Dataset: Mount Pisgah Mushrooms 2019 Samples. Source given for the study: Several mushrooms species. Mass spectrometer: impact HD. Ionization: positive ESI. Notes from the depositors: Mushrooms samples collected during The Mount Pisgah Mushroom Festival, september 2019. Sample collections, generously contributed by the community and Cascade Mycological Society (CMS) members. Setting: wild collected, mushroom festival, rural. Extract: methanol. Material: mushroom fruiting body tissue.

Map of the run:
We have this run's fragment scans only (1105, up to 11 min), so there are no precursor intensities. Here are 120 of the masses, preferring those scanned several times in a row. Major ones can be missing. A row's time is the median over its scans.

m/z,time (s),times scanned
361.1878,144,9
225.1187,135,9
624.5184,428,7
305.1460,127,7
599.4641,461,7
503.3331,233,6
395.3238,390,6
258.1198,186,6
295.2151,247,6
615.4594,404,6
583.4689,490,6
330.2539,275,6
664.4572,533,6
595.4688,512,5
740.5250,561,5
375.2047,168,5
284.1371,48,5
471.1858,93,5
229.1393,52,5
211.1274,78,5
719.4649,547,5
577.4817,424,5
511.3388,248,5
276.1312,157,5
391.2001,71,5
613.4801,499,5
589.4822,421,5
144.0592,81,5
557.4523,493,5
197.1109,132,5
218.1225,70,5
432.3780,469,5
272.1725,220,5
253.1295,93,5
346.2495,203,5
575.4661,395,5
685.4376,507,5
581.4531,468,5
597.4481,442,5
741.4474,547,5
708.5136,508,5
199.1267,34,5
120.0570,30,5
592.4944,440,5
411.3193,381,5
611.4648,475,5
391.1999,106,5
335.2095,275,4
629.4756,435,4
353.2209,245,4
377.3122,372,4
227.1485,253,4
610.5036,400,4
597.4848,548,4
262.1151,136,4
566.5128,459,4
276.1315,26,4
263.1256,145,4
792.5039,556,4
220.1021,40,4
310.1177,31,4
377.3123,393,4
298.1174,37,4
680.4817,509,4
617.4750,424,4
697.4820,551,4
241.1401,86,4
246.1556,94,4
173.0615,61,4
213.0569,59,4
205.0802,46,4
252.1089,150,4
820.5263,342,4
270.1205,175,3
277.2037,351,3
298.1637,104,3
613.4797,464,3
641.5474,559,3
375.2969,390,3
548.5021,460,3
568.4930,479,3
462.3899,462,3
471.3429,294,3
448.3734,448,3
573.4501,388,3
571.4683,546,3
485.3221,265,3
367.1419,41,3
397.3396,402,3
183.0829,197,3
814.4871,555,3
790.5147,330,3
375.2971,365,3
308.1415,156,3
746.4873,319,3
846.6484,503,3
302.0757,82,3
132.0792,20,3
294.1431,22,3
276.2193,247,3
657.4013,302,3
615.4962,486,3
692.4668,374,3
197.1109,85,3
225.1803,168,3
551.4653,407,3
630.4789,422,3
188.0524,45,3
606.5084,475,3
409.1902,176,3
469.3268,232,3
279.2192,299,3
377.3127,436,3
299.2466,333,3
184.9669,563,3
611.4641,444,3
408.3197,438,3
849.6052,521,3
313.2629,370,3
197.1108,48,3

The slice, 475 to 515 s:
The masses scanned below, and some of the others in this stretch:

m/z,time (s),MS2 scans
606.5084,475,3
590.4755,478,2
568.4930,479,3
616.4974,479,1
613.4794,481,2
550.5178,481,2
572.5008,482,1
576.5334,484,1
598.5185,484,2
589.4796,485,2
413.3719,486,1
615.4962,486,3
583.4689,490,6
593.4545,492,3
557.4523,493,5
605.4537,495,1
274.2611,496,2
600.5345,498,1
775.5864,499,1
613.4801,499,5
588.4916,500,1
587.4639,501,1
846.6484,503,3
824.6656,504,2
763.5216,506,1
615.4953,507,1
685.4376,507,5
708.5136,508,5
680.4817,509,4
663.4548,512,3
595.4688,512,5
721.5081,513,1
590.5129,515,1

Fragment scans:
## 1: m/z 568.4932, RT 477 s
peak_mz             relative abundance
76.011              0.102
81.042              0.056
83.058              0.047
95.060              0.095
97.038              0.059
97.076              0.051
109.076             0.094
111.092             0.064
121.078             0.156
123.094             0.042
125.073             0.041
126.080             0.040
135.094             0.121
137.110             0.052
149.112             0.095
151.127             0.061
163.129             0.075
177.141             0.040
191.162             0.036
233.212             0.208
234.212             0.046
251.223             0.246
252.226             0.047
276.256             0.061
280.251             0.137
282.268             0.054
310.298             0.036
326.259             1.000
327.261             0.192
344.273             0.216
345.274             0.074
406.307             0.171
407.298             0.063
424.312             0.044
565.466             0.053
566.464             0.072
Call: Tentative composition C34H66NO5+. Another ion of the same compound would help confirm this. Much of the strong signal is not assigned to this ion.

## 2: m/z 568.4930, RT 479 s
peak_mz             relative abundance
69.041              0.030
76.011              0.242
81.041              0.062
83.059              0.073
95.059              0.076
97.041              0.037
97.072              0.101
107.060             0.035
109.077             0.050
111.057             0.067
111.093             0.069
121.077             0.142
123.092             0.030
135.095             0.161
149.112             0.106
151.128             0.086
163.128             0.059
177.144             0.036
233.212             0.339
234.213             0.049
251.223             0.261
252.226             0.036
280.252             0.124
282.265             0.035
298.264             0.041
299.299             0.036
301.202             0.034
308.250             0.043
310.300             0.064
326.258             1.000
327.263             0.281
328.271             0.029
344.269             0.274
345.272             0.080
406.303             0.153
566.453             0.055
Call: Tentative composition C34H66NO5+. Another ion of the same compound would help confirm this. Much of the strong signal is not assigned to this ion.

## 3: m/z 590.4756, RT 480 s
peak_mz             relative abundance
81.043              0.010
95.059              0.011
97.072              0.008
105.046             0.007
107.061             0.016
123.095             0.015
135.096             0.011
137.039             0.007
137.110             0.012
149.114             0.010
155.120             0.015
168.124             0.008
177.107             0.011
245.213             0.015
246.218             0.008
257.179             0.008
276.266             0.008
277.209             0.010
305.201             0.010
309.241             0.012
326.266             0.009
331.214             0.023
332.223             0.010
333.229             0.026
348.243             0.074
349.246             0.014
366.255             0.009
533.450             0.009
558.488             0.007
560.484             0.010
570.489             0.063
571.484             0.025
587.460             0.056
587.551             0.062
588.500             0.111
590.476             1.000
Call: Tentative composition C34H65NNaO5+. This scan alone may not settle the call.

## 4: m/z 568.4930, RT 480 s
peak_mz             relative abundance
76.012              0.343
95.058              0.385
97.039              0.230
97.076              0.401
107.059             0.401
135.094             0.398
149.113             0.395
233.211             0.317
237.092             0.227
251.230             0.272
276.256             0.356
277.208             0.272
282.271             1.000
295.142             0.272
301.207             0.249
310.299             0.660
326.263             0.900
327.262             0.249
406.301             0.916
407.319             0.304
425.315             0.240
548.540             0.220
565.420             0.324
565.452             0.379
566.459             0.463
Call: Tentative composition C34H66NO5+. Another ion of the same compound would help confirm this. Much of the strong signal is not assigned to this ion.

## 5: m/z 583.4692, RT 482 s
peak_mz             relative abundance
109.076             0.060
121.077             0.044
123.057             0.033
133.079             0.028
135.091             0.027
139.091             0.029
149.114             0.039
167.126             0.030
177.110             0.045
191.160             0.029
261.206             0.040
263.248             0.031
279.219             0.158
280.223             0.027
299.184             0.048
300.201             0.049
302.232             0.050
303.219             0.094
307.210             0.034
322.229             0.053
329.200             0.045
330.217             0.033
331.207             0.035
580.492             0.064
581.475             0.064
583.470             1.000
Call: Low-mass fragments fit 135.091 C8H11N2+, 109.076 C6H9N2+. Formula: undetermined. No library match.

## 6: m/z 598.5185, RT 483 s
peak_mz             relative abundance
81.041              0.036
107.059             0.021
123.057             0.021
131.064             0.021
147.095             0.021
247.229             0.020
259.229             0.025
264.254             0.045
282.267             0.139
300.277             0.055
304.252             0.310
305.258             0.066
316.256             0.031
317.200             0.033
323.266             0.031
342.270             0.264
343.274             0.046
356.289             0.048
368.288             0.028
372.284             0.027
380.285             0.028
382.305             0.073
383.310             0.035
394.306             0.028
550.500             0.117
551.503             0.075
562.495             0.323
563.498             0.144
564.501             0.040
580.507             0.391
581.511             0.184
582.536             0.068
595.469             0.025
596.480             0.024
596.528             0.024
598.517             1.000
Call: Mass differences fit H2O to 580.507, 2 H2O to 562.495. Formula: undetermined. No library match.

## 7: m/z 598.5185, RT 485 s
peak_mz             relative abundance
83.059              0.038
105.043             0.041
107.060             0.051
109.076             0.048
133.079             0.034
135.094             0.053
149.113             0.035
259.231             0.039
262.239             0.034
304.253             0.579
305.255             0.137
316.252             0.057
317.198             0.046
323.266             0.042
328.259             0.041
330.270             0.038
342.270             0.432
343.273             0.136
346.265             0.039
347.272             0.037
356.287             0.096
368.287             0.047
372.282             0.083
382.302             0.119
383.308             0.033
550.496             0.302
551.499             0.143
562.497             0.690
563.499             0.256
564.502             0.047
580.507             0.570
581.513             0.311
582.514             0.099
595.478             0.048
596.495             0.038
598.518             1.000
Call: Mass differences fit H2O to 580.507, 2 H2O to 562.497. Low-mass fragments fit 109.076 C6H9N2+, 107.060 C6H7N2+. Formula: undetermined. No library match.

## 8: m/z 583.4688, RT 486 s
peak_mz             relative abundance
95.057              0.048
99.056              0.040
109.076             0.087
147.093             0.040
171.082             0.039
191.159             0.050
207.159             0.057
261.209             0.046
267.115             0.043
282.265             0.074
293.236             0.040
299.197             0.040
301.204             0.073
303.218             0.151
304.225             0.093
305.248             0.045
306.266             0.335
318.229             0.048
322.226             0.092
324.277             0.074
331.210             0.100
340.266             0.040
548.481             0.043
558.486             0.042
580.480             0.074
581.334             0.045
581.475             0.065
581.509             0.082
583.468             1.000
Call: Low-mass fragments fit 109.076 C6H9N2+. Ranked ion formulas (unconfirmed): C33H63N2O6+, score 0.10. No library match.

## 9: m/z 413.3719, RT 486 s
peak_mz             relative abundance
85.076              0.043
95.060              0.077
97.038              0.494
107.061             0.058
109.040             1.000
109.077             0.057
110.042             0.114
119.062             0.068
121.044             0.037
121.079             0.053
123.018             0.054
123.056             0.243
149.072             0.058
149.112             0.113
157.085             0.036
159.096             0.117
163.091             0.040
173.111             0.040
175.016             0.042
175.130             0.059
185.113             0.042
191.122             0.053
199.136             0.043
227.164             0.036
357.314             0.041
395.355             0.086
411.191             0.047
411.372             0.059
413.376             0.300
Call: Low-mass fragments fit 109.077 C6H9N2+, 109.040 C5H5N2O+, 95.060 C5H7N2+. Formula: undetermined. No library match.

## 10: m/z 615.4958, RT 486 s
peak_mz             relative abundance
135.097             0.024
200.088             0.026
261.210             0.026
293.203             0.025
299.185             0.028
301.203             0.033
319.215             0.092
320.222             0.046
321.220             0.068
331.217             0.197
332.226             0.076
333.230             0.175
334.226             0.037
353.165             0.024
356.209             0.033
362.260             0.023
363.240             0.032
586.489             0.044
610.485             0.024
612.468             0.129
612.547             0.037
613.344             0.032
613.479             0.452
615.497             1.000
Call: Ranked ion formulas (unconfirmed): C34H67N2O7+, score 0.23. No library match.

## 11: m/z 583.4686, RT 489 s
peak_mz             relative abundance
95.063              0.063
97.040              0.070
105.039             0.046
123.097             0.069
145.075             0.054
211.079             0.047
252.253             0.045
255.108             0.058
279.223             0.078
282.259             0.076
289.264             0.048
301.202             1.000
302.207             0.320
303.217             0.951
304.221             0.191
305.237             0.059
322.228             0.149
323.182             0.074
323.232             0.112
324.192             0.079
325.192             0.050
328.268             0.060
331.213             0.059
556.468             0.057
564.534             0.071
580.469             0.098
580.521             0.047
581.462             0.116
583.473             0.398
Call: Low-mass fragments fit 145.075 C9H9N2+, 97.040 C4H5N2O+. Formula: undetermined. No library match.

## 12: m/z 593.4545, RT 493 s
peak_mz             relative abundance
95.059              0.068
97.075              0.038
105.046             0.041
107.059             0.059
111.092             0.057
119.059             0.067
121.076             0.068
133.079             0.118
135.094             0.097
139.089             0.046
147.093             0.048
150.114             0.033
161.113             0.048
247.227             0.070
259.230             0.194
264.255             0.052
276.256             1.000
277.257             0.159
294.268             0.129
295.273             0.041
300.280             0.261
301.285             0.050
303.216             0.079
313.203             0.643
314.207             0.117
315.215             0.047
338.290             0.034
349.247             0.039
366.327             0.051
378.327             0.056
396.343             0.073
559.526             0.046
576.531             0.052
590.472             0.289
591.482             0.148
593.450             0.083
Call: Low-mass fragments fit 121.076 C7H9N2+, 111.092 C6H11N2+. Formula: undetermined. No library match.

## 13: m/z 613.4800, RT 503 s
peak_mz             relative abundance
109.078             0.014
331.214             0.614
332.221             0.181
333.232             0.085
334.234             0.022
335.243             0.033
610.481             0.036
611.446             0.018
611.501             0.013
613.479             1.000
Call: Ranked ion formulas (unconfirmed): C34H65N2O7+, score 0.34. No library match.

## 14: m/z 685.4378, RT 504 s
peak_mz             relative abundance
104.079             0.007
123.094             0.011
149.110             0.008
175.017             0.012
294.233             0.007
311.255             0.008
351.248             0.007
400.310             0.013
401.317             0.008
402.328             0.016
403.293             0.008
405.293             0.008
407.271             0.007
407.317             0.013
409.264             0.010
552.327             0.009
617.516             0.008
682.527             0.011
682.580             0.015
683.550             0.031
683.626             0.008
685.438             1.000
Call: Tentative composition C42H63NaO4P+. Another ion of the same compound would help confirm this.

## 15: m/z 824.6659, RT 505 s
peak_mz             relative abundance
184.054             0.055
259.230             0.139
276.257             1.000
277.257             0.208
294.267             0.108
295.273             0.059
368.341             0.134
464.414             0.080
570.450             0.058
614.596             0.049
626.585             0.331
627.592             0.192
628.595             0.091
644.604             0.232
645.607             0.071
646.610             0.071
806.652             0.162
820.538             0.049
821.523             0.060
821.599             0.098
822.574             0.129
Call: Mass differences fit H2O to 806.652, C6H12O6 to 644.604. Formula: undetermined. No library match.

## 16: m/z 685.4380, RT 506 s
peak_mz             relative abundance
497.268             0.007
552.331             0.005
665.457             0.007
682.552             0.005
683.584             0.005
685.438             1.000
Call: Tentative composition C42H63NaO4P+. Another ion of the same compound would help confirm this.

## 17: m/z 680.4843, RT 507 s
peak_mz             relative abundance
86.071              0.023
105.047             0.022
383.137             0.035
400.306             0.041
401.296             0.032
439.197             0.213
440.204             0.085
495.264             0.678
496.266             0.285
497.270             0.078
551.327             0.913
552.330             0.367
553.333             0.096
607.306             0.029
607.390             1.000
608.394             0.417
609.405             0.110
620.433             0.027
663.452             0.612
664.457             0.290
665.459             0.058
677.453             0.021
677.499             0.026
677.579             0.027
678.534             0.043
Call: [M+NH4]+ of C42H63O4P, probably Tris(2,4-di-tert-butylphenyl)phosphate, CC(C)(C)c1ccc(OP(=O)(Oc2ccc(C(C)(C)C)cc2C(C)(C)C)Oc2ccc(C(C)(C)C)cc2C(C)(C)C)c(C(C)(C)C)c1.
Peak formulas, by exact mass:
- m/z 663.452 C42H64O4P+ loss of NH3
- m/z 609.405 C38H58O4P+ loss of C4H9N
- m/z 607.390 C38H56O4P+ loss of C4H11N
- m/z 551.327 C34H48O4P+
- m/z 495.264 C30H40O4P+
Candidates for C42H63O4P [M+NH4]+, with the chance of each:
- Tris(2,4-di-tert-butylphenyl)phosphate, CC(C)(C)c1ccc(OP(=O)(Oc2ccc(C(C)(C)C)cc2C(C)(C)C)Oc2ccc(C(C)(C)C)cc2C(C)(C)C)c(C(C)(C)C)c1: 0.83
- something else: 0.17

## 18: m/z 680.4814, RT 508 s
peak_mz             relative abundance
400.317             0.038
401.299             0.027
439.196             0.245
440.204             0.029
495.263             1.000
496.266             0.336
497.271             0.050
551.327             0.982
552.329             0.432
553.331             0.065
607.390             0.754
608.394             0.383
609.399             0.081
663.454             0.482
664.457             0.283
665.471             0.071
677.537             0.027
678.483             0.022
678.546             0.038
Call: [M+NH4]+ of C42H63O4P, probably Tris(2,4-di-tert-butylphenyl)phosphate, CC(C)(C)c1ccc(OP(=O)(Oc2ccc(C(C)(C)C)cc2C(C)(C)C)Oc2ccc(C(C)(C)C)cc2C(C)(C)C)c(C(C)(C)C)c1.
Peak formulas, by exact mass:
- m/z 663.454 C42H64O4P+ loss of NH3
- m/z 607.390 C38H56O4P+ loss of C4H11N
- m/z 551.327 C34H48O4P+
- m/z 495.263 C30H40O4P+
Candidates for C42H63O4P [M+NH4]+, with the chance of each:
- Tris(2,4-di-tert-butylphenyl)phosphate, CC(C)(C)c1ccc(OP(=O)(Oc2ccc(C(C)(C)C)cc2C(C)(C)C)Oc2ccc(C(C)(C)C)cc2C(C)(C)C)c(C(C)(C)C)c1: 0.80
- something else: 0.20

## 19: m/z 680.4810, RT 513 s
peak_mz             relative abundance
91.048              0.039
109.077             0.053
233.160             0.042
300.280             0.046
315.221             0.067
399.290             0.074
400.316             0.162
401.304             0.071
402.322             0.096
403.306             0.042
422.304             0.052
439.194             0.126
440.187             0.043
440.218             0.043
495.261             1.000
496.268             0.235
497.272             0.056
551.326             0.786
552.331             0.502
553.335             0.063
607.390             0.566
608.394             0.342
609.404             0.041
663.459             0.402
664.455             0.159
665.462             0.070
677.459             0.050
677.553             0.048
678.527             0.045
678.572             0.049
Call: Tentative composition C42H67NO4P+. This scan alone may not settle the call.

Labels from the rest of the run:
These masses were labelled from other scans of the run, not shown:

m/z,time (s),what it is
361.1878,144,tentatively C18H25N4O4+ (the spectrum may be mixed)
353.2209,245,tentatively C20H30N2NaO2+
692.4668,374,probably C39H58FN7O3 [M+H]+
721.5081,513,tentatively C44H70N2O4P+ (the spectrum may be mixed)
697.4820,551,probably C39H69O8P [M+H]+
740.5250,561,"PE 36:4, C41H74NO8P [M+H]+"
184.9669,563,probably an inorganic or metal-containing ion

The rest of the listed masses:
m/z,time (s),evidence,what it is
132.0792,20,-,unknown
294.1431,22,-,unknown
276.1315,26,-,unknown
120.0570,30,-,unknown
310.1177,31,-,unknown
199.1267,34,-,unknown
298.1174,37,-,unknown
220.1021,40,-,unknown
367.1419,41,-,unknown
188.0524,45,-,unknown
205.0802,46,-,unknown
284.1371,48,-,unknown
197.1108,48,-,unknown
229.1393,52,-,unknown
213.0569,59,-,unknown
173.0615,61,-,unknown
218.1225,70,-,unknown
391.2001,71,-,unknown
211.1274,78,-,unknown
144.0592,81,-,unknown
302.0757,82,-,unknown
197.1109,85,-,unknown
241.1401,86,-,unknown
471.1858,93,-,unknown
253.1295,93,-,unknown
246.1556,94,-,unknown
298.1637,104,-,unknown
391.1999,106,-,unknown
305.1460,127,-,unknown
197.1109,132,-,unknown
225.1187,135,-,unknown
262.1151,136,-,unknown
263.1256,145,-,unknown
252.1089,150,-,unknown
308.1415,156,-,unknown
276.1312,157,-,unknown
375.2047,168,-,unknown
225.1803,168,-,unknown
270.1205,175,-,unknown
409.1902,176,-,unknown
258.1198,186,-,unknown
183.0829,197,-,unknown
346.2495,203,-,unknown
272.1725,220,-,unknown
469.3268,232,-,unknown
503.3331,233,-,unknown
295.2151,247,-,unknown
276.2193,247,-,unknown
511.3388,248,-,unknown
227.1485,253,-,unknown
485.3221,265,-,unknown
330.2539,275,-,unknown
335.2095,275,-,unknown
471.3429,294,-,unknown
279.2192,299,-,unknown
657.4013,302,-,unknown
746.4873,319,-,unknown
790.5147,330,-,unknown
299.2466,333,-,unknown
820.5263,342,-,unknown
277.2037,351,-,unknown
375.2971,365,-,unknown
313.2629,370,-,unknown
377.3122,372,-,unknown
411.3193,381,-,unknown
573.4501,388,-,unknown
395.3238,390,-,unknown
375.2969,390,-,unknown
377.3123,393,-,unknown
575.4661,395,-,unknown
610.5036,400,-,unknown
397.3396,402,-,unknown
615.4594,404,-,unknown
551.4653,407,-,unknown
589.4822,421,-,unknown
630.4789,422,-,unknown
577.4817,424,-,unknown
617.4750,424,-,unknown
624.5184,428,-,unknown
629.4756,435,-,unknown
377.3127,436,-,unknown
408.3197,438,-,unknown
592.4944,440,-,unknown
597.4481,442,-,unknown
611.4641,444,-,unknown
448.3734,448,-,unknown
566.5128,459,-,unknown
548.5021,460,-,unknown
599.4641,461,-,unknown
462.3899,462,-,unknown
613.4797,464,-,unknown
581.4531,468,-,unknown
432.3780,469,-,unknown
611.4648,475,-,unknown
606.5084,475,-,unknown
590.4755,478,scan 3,tentatively C34H65NNaO5+
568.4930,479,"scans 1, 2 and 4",tentatively C34H66NO5+ (the spectrum may be mixed)
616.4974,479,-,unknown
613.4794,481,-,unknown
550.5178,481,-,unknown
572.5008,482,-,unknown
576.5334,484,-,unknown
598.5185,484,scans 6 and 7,unknown
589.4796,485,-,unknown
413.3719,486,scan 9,unknown
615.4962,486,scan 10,unknown
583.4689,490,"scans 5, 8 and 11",unknown
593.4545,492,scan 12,unknown
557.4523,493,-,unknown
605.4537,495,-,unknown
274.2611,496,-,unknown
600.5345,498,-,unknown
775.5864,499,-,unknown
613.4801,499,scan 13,unknown
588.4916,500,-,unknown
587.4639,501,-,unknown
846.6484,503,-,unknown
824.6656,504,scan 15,unknown
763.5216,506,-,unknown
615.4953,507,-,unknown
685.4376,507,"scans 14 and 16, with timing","probably [M+Na]+ of the molecule that gives 680.4817 (likely Tris(2,4-di-tert-butylphenyl)phosphate), usually a lab contaminant"
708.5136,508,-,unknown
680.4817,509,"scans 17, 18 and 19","likely Tris(2,4-di-tert-butylphenyl)phosphate, C42H63O4P [M+NH4]+, usually a lab contaminant"
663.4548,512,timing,"probably [M+H]+ of the molecule that gives 680.4817 (likely Tris(2,4-di-tert-butylphenyl)phosphate), usually a lab contaminant"
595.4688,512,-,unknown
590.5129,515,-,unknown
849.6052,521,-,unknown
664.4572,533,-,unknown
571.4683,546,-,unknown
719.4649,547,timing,probably [M+Na]+ of the molecule that gives 697.4820 (C39H69O8P)
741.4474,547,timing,probably [M+2Na-H]+ of the molecule that gives 697.4820 (C39H69O8P)
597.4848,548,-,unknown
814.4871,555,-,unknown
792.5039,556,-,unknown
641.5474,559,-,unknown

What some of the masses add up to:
- At 509 s, 3 masses probably come from one molecule, likely Tris(2,4-di-tert-butylphenyl)phosphate (C42H63O4P), usually a lab contaminant: 680.4817 [M+NH4]+, 663.4548 [M+H]+ and 685.4376 [M+Na]+.
- At 551 s, 3 masses probably come from one molecule, C39H69O8P: 697.4820 [M+H]+, 719.4649 [M+Na]+ and 741.4474 [M+2Na-H]+.